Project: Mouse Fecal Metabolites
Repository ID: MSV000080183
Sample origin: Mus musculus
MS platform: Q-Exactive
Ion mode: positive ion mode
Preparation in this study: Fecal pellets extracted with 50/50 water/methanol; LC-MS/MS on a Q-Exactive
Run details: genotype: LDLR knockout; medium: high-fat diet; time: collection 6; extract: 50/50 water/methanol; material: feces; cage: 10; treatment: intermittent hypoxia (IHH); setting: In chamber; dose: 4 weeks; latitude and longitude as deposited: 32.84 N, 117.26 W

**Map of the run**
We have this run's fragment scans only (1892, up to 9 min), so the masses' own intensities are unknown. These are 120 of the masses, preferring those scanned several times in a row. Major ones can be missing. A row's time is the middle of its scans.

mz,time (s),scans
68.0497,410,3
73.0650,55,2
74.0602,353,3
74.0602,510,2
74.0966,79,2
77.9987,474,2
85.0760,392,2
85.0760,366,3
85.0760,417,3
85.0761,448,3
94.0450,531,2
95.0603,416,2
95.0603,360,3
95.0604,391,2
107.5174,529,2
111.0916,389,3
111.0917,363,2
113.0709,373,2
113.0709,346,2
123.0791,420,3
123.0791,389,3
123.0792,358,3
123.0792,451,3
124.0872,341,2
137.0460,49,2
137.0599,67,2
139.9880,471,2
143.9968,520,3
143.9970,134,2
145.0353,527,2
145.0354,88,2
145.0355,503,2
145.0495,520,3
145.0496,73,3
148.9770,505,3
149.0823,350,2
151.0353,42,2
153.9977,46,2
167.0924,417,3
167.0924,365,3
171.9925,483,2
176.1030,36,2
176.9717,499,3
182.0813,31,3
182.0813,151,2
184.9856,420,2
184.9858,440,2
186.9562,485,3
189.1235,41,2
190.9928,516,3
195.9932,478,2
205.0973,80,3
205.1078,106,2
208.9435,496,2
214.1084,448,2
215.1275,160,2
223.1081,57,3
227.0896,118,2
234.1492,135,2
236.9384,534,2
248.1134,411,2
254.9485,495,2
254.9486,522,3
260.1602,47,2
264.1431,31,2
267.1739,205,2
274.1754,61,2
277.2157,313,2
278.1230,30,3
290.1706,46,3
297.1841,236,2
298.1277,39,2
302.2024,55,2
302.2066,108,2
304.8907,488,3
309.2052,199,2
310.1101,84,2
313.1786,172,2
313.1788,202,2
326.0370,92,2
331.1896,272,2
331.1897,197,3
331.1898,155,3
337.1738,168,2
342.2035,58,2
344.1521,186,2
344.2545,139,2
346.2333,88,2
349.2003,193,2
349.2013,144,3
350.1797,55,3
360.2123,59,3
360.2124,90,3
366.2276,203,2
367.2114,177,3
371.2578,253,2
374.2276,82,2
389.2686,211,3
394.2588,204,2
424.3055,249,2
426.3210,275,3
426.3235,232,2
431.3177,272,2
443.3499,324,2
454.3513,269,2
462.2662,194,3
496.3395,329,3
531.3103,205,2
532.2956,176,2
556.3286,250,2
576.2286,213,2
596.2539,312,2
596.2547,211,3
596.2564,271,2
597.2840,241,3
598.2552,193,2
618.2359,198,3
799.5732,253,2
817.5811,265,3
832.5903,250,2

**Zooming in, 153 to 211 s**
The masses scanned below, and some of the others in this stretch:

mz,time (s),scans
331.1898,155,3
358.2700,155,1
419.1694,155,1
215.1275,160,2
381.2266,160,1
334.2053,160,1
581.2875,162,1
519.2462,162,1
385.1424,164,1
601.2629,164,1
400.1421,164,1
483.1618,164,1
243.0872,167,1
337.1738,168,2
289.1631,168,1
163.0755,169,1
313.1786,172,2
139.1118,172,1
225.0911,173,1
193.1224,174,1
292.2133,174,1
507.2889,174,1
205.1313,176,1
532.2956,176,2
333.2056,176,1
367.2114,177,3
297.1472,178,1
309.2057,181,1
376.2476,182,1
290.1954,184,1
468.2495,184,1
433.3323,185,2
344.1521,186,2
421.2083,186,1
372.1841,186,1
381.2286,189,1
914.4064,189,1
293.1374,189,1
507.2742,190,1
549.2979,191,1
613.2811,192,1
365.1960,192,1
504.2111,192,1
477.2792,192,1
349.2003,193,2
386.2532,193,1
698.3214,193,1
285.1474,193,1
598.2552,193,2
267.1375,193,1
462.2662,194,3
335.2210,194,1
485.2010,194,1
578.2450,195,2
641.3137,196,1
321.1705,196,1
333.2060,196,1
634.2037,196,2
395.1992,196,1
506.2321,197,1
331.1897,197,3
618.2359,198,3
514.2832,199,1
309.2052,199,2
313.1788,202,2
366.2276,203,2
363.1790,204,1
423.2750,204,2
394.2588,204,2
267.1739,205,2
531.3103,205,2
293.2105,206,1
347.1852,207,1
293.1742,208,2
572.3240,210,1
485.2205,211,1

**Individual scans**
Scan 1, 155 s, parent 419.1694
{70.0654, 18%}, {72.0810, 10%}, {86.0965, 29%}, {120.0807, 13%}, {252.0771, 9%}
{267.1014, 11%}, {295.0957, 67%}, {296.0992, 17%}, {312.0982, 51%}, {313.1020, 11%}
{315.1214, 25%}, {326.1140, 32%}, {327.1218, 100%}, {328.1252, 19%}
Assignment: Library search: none. No formula scored well. Small ions: 120.0807 C8H10N+, 86.0965 C5H12N+, 72.0810 C4H10N+, 70.0654 C4H8N+.

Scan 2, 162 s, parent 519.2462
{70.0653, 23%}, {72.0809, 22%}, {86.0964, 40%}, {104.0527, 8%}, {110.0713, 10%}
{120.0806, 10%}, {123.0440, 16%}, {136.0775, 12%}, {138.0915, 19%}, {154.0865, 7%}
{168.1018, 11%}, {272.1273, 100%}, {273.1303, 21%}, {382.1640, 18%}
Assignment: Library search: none. No formula scored well. Small ions: 120.0806 C8H10N+, 86.0964 C5H12N+, 72.0809 C4H10N+, 70.0653 C4H8N+.

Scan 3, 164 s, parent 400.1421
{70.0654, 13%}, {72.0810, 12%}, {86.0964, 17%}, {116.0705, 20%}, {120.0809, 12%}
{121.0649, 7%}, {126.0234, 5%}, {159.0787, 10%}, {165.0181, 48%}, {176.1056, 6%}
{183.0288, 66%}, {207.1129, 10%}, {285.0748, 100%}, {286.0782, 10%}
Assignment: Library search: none. No formula scored well. Small ions: 120.0809 C8H10N+, 116.0705 C5H10NO2+, 86.0964 C5H12N+, 72.0810 C4H10N+, 70.0654 C4H8N+.

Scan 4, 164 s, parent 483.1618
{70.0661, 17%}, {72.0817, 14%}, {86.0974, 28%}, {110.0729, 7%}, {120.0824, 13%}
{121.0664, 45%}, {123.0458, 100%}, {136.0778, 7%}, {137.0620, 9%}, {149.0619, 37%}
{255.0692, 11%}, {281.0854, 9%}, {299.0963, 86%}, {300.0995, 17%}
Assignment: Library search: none. No formula scored well. Small ions: 86.0974 C5H12N+, 72.0817 C4H10N+, 70.0661 C4H8N+.

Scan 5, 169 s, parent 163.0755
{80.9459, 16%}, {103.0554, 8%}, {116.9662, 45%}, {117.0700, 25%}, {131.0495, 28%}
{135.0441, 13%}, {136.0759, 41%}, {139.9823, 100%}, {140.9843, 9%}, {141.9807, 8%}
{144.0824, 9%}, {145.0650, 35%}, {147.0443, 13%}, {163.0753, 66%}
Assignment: Ion C10H11O2+, likely [M+H]+ of C10H10O2; structure open. Much of the strong signal is not assigned to this ion.

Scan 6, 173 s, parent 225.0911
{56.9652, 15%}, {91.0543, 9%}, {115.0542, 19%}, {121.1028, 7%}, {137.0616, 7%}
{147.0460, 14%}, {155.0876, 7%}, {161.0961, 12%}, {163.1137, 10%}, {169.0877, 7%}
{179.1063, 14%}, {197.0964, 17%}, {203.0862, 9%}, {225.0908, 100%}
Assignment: Tentative composition C15H13O2+. Possibly formed in the source.

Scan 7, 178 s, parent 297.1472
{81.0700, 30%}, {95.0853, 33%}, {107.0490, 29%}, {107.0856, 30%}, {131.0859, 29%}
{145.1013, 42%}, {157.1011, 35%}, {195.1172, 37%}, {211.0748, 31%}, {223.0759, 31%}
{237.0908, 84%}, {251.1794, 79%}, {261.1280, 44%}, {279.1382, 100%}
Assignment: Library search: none. No formula scored well. Neutral losses: H2O to 279.1382, 2 H2O to 261.1280. Small ions: 157.1011 C12H13+, 145.1013 C11H13+, 131.0859 C10H11+, 107.0856 C8H11+, 95.0853 C7H11+, 81.0700 C6H9+.

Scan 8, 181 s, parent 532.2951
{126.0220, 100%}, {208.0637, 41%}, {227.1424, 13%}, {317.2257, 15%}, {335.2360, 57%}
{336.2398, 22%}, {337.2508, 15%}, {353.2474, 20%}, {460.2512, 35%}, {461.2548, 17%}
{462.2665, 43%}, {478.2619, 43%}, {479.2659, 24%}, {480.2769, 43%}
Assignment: Ion C26H46NO8S+, likely [M+H]+ of C26H45NO8S; structure open. Class: Steroids and steroid derivatives.
Ranked candidates for C26H45NO8S [M+H]+: CC(CCC(=O)NCCS(=O)(=O)O)C1CCC2(O)C3C(O)CC4CC(O)CC(O)C4(C)C3CCC12C: 6% | CC(CCC(=O)NCCS(=O)(=O)O)C1CCC2C3C(O)C(O)C4CC(O)CCC4(C)C3CC(O)C12C (in silico): 5% | CC(CCC(=O)NCCS(=O)(=O)O)C1CCC2C3C(O)CC4C(O)C(O)CCC4(C)C3CC(O)C12C: 3% | not listed: 86%
Peak formulas, by exact mass: 126.0220 = C2H8NO3S+ | 208.0637 = C7H14NO4S+ | 227.1424 = C16H19O+ | 317.2257 = C24H29+ | 335.2360 = C24H31O+ | 337.2508 = C24H33O+ | 353.2474 = C24H33O2+ | 460.2512 = C26H38NO4S+ | 478.2619 = C26H40NO5S+ loss of 3 H2O | 479.2659 = C23H43O8S+ loss of C3H3N

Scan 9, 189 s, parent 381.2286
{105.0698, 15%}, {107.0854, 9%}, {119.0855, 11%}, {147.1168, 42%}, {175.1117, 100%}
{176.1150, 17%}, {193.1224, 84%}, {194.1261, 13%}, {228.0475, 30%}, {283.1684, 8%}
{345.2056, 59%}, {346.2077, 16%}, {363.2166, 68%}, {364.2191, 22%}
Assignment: Ion C21H33O6+, likely [M+H]+ of C21H32O6; structure open.
Peak formulas, by exact mass: 105.0698 = C8H9+ | 107.0854 = C8H11+ | 119.0855 = C9H11+ | 147.1168 = C11H15+ | 175.1117 = C12H15O+ | 193.1224 = C12H17O2+ loss of C9H16O4 | 283.1684 = C19H23O2+ | 345.2056 = C21H29O4+ loss of 2 H2O | 363.2166 = C21H31O5+ loss of H2O

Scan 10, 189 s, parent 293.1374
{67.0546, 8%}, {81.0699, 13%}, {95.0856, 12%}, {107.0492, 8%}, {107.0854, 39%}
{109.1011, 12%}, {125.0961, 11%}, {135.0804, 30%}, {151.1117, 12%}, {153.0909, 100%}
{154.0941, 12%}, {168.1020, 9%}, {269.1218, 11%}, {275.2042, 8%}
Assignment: Ion C16H21O5+, likely [M+H]+ of C16H20O5; structure open.
Peak formulas, by exact mass: 67.0546 = C5H7+ | 81.0699 = C6H9+ | 95.0856 = C7H11+ loss of C9H10O5 | 107.0492 = C7H7O+ loss of C9H14O4 | 107.0854 = C8H11+ loss of C8H10O5 | 109.1011 = C8H13+ loss of C8H8O5 | 125.0961 = C8H13O+ loss of C8H8O4 | 135.0804 = C9H11O+ loss of C7H10O4 | 151.1117 = C10H15O+ loss of C6H6O4 | 153.0909 = C9H13O2+ loss of C7H8O3

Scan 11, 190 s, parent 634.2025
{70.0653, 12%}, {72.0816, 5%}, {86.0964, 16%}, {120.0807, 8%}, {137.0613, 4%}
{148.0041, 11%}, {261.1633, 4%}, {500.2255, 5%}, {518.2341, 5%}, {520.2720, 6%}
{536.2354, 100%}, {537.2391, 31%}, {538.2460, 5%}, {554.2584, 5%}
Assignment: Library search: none. No formula scored well. Small ions: 120.0807 C8H10N+, 86.0964 C5H12N+, 72.0816 C4H10N+, 70.0653 C4H8N+.

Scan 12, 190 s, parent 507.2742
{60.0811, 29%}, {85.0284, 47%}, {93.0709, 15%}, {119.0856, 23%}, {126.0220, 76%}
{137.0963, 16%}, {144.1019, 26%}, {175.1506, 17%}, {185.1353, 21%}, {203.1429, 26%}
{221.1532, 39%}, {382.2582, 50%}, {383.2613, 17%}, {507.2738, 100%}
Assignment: Ion C23H43N2O8S+, likely [M+H]+ of C23H42N2O8S; structure open.
Ranked candidates for C23H42N2O8S [M+H]+: C[N+](C)(C)CC(CC(=O)[O-])OC(=O)CCCCCCCC=CCCCC(=O)NCCS(=O)(=O)O (in silico): 11% | not listed: 89%
Peak formulas, by exact mass: 60.0811 = C3H10N+ | 85.0284 = C4H5O2+ | 93.0709 = C7H9+ | 119.0856 = C9H11+ | 126.0220 = C2H8NO3S+ | 137.0963 = C9H13O+ | 144.1019 = C7H14NO2+ | 175.1506 = C10H23S+ | 185.1353 = C11H21S+ | 203.1429 = C14H19O+ | 221.1532 = C14H21O2+ | 382.2582 = C21H36NO5+ loss of C2H7NO3S | 507.2738 = C23H43N2O8S+ (precursor)

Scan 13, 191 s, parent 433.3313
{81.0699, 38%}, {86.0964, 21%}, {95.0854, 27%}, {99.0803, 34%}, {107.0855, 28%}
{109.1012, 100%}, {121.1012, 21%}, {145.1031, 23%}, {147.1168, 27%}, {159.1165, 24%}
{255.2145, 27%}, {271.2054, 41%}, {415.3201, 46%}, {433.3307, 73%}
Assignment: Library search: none. No formula scored well. Neutral losses: H2O to 415.3201. Small ions: 159.1165 C12H15+, 147.1168 C11H15+, 121.1012 C9H13+, 109.1012 C8H13+, 107.0855 C8H11+, 95.0854 C7H11+, 86.0964 C5H12N+, 81.0699 C6H9+.

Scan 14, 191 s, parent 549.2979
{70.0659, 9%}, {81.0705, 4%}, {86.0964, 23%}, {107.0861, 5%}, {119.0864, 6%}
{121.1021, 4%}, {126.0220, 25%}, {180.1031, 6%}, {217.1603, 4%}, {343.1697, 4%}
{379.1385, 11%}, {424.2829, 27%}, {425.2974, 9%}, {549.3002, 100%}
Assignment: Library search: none. No formula scored well. Small ions: 121.1021 C9H13+, 119.0864 C9H11+, 107.0861 C8H11+, 86.0964 C5H12N+, 81.0705 C6H9+, 70.0659 C4H8N+.

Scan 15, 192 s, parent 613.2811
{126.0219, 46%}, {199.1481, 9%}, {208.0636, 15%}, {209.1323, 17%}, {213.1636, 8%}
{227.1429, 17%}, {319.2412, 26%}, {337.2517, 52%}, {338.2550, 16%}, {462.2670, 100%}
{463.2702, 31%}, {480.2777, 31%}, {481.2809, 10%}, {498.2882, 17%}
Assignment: [M+NH4]+ of C26H45NO10S2; a weak lead is 3-Sulfocholyltaurine, CC(CCC(=O)NCCS(=O)(=O)O)C1CCC2C3C(O)CC4CC(OS(=O)(=O)O)CCC4(C)C3CC(O)C12C or something close to it. Class: Steroids and steroid derivatives.
Ranked candidates for C26H45NO10S2 [M+NH4]+: 3-Sulfocholyltaurine, CC(CCC(=O)NCCS(=O)(=O)O)C1CCC2C3C(O)CC4CC(OS(=O)(=O)O)CCC4(C)C3CC(O)C12C: 28% | CC(CCC(=O)NCCS(=O)(=O)O)C1CCC2C3C(OS(=O)(=O)O)CC4CC(O)CCC4(C)C3CC(O)C12C: 14% | CC(CCC(=O)NCCS(=O)(=O)O)C1CCC2C3C(O)CC4CC(O)CCC4(C)C3CC(OS(=O)(=O)O)C12C (in silico): 3% | not listed: 55%
Peak formulas, by exact mass: 126.0219 = C2H8NO3S+ | 199.1481 = C15H19+ | 208.0636 = C7H14NO4S+ | 213.1636 = C16H21+ | 227.1429 = C16H19O+ | 462.2670 = C22H40NO9+ loss of C4H9NOS2 | 498.2882 = C23H48NO6S2+ loss of C3HNO4

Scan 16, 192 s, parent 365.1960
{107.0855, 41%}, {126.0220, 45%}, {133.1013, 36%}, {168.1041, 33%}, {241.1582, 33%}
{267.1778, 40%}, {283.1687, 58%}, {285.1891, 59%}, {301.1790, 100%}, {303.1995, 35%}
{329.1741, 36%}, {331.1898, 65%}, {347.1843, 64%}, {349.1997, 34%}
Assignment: Ion C20H29O6+, likely [M+H]+ of C20H28O6; structure open.
Peak formulas, by exact mass: 107.0855 = C8H11+ | 133.1013 = C10H13+ | 241.1582 = C17H21O+ loss of C3H8O5 | 283.1687 = C19H23O2+ | 301.1790 = C19H25O3+ loss of CH2O2 + H2O | 329.1741 = C20H25O4+ loss of 2 H2O | 347.1843 = C20H27O5+ loss of H2O

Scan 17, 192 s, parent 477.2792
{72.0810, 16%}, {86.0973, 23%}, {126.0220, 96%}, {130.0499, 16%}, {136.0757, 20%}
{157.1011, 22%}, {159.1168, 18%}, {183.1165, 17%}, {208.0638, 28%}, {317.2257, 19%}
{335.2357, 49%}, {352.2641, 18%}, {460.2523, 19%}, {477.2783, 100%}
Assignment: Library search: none. Tentative formulas, best first: C26H41N2O4S+ 0.29. Neutral losses: NH3 to 460.2523. Small ions: 159.1168 C12H15+, 157.1011 C12H13+, 130.0499 C5H8NO3+, 86.0973 C5H12N+, 72.0810 C4H10N+.

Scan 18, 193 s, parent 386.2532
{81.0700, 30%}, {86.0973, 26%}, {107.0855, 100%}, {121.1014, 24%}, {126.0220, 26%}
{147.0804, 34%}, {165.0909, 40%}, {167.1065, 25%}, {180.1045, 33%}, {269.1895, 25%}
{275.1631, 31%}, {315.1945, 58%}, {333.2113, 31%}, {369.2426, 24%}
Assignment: The ion is C20H36NO6+. Class: Prenol lipids. This scan alone may not settle the call.
Peak formulas, by exact mass: 81.0700 = C6H9+ | 107.0855 = C8H11+ | 121.1014 = C9H13+ | 147.0804 = C10H11O+ | 165.0909 = C10H13O2+ | 167.1065 = C10H15O2+ | 269.1895 = C19H25O+ | 275.1631 = C17H23O3+ | 315.1945 = C20H27O3+

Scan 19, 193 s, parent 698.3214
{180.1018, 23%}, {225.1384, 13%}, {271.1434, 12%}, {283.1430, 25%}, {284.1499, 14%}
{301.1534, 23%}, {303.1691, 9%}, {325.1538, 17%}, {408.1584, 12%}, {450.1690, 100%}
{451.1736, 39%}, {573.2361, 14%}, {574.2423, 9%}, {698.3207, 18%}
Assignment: Ion C35H48N5O8S+, likely [M+H]+ of C35H47N5O8S; structure open. Class: Tetrapyrroles and derivatives.
Peak formulas, by exact mass: 180.1018 = C10H14NO2+ | 303.1691 = C17H23N2O3+ | 573.2361 = C28H37N4O7S+ loss of C7H11NO | 574.2423 = C33H36NO8+ | 698.3207 = C35H48N5O8S+ (precursor)

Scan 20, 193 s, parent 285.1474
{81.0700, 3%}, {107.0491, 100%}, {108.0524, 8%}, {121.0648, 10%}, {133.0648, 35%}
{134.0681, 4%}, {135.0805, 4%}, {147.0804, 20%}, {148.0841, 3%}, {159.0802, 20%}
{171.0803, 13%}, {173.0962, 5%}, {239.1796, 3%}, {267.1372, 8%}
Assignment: Enterodiol, C18H22O4, [M+H-H2O]+, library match (level 2). SMILES C(c1cccc(O)c1)C(CO)C(CO)Cc1cccc(O)c1. Compound class: Dibenzylbutane lignans.
Peak formulas, by exact mass: 107.0491 = C7H7O+ (*Cc1cccc(O)c1) | 121.0648 = C8H9O+ loss of C10H12O2 | 133.0648 = C9H9O+ loss of C9H12O2 | 135.0805 = C9H11O+ loss of C9H10O2 | 147.0804 = C10H11O+ loss of C8H10O2 | 159.0802 = C11H11O+ loss of C7H10O2 | 173.0962 = C12H13O+ loss of C6H8O2 | 267.1372 = C18H19O2+ loss of H2O

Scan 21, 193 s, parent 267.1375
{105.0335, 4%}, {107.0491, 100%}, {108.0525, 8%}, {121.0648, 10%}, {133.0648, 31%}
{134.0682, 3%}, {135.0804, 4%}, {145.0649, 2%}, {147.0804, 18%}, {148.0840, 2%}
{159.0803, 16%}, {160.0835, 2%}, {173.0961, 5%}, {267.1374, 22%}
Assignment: Comes out with scan 20, and together they fit one molecule, C18H22O4, as [M+H-H2O]+ there and [M+H-2H2O]+ here. That would make the ion C18H19O2+.
Ranked candidates for C18H18O2 [M+H]+: 4b,5,6,10b,11,12-hexahydrochrysene-2,8-diol, Oc1ccc2c(c1)CCC1c3ccc(O)cc3CCC21: 8% | Oc1ccc2c(c1)CCC1(C2)Cc2ccc(O)cc2C1: 5% | Oc1ccc2c(c1)CC1(CC2)Cc2ccc(O)cc2C1: 4% | not listed: 83%
Peak formulas, by exact mass: 105.0335 = C7H5O+ loss of C11H14O | 107.0491 = C7H7O+ loss of C11H12O | 121.0648 = C8H9O+ loss of C10H10O | 133.0648 = C9H9O+ loss of C9H10O | 147.0804 = C10H11O+ loss of C8H8O | 159.0803 = C11H11O+ loss of C7H8O | 173.0961 = C12H13O+ loss of C6H6O | 267.1374 = C18H19O2+ (precursor)

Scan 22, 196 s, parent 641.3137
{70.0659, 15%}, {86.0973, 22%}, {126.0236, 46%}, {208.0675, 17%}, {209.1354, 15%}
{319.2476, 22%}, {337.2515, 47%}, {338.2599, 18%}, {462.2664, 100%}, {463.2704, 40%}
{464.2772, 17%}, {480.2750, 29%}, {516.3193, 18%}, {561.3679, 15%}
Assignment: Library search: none. No formula scored well. Small ions: 86.0973 C5H12N+, 70.0659 C4H8N+.

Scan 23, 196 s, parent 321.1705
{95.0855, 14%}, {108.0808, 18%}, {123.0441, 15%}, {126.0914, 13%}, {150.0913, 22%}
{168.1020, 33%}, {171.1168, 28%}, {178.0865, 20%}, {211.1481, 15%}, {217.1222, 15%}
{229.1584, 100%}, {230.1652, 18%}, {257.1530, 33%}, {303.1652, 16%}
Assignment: Ion C18H25O5+, likely [M+H]+ of C18H24O5; structure open. This scan alone may not settle the call.
Peak formulas, by exact mass: 95.0855 = C7H11+ | 123.0441 = C7H7O2+ loss of C11H18O3 | 171.1168 = C13H15+ loss of C5H10O5 | 211.1481 = C16H19+ loss of C2H6O5 | 217.1222 = C14H17O2+ loss of C4H8O3 | 229.1584 = C16H21O+ loss of C2H4O4 | 230.1652 = C16H22O+• | 257.1530 = C17H21O2+ loss of CH2O2 + H2O

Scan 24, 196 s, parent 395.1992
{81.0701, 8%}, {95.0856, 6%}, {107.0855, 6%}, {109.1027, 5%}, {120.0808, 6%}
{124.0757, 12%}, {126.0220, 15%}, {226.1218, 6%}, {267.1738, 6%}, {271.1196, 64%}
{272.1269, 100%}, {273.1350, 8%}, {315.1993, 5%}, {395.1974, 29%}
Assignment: Tentative composition C23H27N2O4+.
Peak formulas, by exact mass: 81.0701 = C6H9+ | 95.0856 = C7H11+ | 107.0855 = C8H11+ | 120.0808 = C8H10N+ | 124.0757 = C7H10NO+ | 226.1218 = C15H16NO+ loss of C8H11NO3 | 267.1738 = C19H23O+ loss of C4H4N2O3 | 271.1196 = C16H17NO3+• | 272.1269 = C16H18NO3+ loss of C7H9NO | 395.1974 = C23H27N2O4+ (precursor)

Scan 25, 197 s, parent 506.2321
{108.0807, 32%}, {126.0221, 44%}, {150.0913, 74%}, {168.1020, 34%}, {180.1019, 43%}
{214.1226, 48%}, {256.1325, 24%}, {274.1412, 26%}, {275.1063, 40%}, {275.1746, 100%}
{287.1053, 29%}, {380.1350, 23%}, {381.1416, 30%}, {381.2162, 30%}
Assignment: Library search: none. No formula scored well. Small ions: 108.0807 C7H10N+.

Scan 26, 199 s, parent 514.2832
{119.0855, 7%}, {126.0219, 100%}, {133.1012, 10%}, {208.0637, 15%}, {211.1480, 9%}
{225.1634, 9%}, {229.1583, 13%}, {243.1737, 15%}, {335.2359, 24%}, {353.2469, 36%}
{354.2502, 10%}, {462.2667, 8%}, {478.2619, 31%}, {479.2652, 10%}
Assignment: Ion C26H44NO7S+, likely [M+H]+ of C26H43NO7S; structure open. Class: Steroids and steroid derivatives.
Ranked candidates for C26H43NO7S [M+H]+: 7-oxo-taurodeoxycholate, CC(CCC(=O)NCCS(=O)(=O)O)C1CCC2C3C(=O)CC4CC(O)CCC4(C)C3CC(O)C12C: 7% | CC(CCC(=O)NCCS(=O)(=O)O)C1CCC2C3C(=O)C(O)C4CC(O)CCC4(C)C3CCC12C (in silico): 6% | not listed: 87%
Peak formulas, by exact mass: 119.0855 = C9H11+ | 126.0219 = C2H8NO3S+ | 133.1012 = C10H13+ | 208.0637 = C7H14NO4S+ | 211.1480 = C16H19+ | 225.1634 = C17H21+ | 229.1583 = C16H21O+ | 243.1737 = C17H23O+ | 335.2359 = C24H31O+ | 353.2469 = C24H33O2+ | 478.2619 = C26H40NO5S+ loss of 2 H2O

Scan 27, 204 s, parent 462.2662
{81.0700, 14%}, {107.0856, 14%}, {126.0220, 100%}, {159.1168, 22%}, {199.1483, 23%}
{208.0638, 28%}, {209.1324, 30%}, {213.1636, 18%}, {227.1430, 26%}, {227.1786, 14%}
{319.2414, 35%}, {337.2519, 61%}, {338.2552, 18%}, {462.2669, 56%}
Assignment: Tentative composition C26H40NO4S+.
Peak formulas, by exact mass: 81.0700 = C6H9+ | 107.0856 = C8H11+ | 126.0220 = C2H8NO3S+ | 159.1168 = C12H15+ | 199.1483 = C15H19+ | 208.0638 = C7H14NO4S+ | 209.1324 = C16H17+ | 213.1636 = C16H21+ | 227.1430 = C16H19O+ | 227.1786 = C17H23+ | 319.2414 = C24H31+ | 337.2519 = C24H33O+ loss of C2H7NO3S | 462.2669 = C26H40NO4S+ (precursor)

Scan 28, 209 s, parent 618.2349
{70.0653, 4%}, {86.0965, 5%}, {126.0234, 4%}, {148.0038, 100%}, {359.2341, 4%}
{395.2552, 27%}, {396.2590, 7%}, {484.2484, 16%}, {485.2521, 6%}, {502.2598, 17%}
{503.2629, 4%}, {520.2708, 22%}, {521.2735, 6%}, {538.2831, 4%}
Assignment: [M+Na]+ of C26H45NO10S2; a weak lead is 3-Sulfocholyltaurine, CC(CCC(=O)NCCS(=O)(=O)O)C1CCC2C3C(O)CC4CC(OS(=O)(=O)O)CCC4(C)C3CC(O)C12C or something close to it. Class: Steroids and steroid derivatives.
Ranked candidates for C26H45NO10S2 [M+Na]+: 3-Sulfocholyltaurine, CC(CCC(=O)NCCS(=O)(=O)O)C1CCC2C3C(O)CC4CC(OS(=O)(=O)O)CCC4(C)C3CC(O)C12C: 14% | CC(CCC(=O)NCCS(=O)(=O)O)C1CCC2C3C(OS(=O)(=O)O)CC4CC(O)CCC4(C)C3CC(O)C12C: 9% | CC(CCC(=O)NCCS(=O)(=O)O)C1CCC2C3C(OS(=O)(=O)O)C(O)C4CC(O)CCC4(C)C3CCC12C: 7% | not listed: 70%
Peak formulas, by exact mass: 70.0653 = C4H8N+ | 86.0965 = C5H12N+ | 520.2708 = C26H43NNaO6S+ loss of H2O4S

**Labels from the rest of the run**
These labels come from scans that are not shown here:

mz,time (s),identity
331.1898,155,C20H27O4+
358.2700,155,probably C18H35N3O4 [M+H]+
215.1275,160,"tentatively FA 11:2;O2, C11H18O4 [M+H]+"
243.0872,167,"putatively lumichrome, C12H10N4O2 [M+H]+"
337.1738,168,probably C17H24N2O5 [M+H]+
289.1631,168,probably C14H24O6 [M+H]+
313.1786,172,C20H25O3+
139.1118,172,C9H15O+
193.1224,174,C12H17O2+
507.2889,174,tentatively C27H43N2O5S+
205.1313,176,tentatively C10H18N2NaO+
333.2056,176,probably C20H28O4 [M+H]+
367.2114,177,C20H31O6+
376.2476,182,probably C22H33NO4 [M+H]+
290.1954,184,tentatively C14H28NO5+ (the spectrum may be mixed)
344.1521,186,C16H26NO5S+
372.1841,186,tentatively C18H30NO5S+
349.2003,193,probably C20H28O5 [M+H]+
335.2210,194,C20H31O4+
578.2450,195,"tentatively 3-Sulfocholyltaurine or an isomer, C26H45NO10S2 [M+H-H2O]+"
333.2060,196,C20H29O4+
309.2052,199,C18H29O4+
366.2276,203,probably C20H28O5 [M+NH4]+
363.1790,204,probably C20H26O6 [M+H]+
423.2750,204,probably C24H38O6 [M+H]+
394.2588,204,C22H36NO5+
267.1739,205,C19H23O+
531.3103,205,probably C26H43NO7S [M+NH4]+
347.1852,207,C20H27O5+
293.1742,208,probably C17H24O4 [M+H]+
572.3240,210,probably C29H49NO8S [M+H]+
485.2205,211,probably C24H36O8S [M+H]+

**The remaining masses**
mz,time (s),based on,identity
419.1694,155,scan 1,unknown
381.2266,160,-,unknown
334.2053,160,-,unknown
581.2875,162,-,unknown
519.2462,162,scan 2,unknown
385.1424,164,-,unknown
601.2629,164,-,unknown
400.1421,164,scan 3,unknown
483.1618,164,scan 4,unknown
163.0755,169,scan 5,probably C10H10O2 [M+H]+ (the spectrum may be mixed)
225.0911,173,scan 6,tentatively C15H13O2+
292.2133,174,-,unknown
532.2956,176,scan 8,probably C26H45NO8S [M+H]+
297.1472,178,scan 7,unknown
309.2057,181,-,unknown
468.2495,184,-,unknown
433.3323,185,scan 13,unknown
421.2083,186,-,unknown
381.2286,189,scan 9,probably C21H32O6 [M+H]+
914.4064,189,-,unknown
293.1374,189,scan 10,probably C16H20O5 [M+H]+
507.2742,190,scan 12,probably C23H42N2O8S [M+H]+
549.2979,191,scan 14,unknown
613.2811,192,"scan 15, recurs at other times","tentatively 3-Sulfocholyltaurine or an isomer, C26H45NO10S2 [M+NH4]+ (perhaps background, or a peak's tail)"
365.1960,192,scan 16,probably C20H28O6 [M+H]+
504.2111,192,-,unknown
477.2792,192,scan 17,unknown
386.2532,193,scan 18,probably C20H36NO6+
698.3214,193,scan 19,probably C35H47N5O8S [M+H]+
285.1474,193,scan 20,"putatively Enterodiol, C18H22O4 [M+H-H2O]+"
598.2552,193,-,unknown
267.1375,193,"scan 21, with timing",probably [M+H-2H2O]+ of the molecule that gives 285.1474 (putatively Enterodiol)
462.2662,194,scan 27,tentatively C26H40NO4S+
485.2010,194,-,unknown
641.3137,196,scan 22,unknown
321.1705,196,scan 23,probably C18H24O5 [M+H]+
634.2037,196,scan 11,unknown
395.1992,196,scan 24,tentatively C23H27N2O4+
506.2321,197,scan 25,unknown
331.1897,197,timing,probably [M+H-H2O]+ of the molecule that gives 349.2003 (C20H28O5)
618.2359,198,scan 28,"tentatively 3-Sulfocholyltaurine or an isomer, C26H45NO10S2 [M+Na]+"
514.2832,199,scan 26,probably C26H43NO7S [M+H]+
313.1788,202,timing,probably [M+H-2H2O]+ of the molecule that gives 366.2276 (C20H28O5)
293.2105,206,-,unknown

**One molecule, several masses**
- At 193 s, 2 masses probably come from one molecule, C20H28O5: 349.2003 [M+H]+ and 331.1897 [M+H-H2O]+.
- At 193 s, 2 masses probably come from one molecule, putatively Enterodiol (C18H22O4): 285.1474 [M+H-H2O]+ and 267.1375 [M+H-2H2O]+.
- At 203 s, 2 masses probably come from one molecule, C20H28O5: 366.2276 [M+NH4]+ and 313.1788 [M+H-2H2O]+.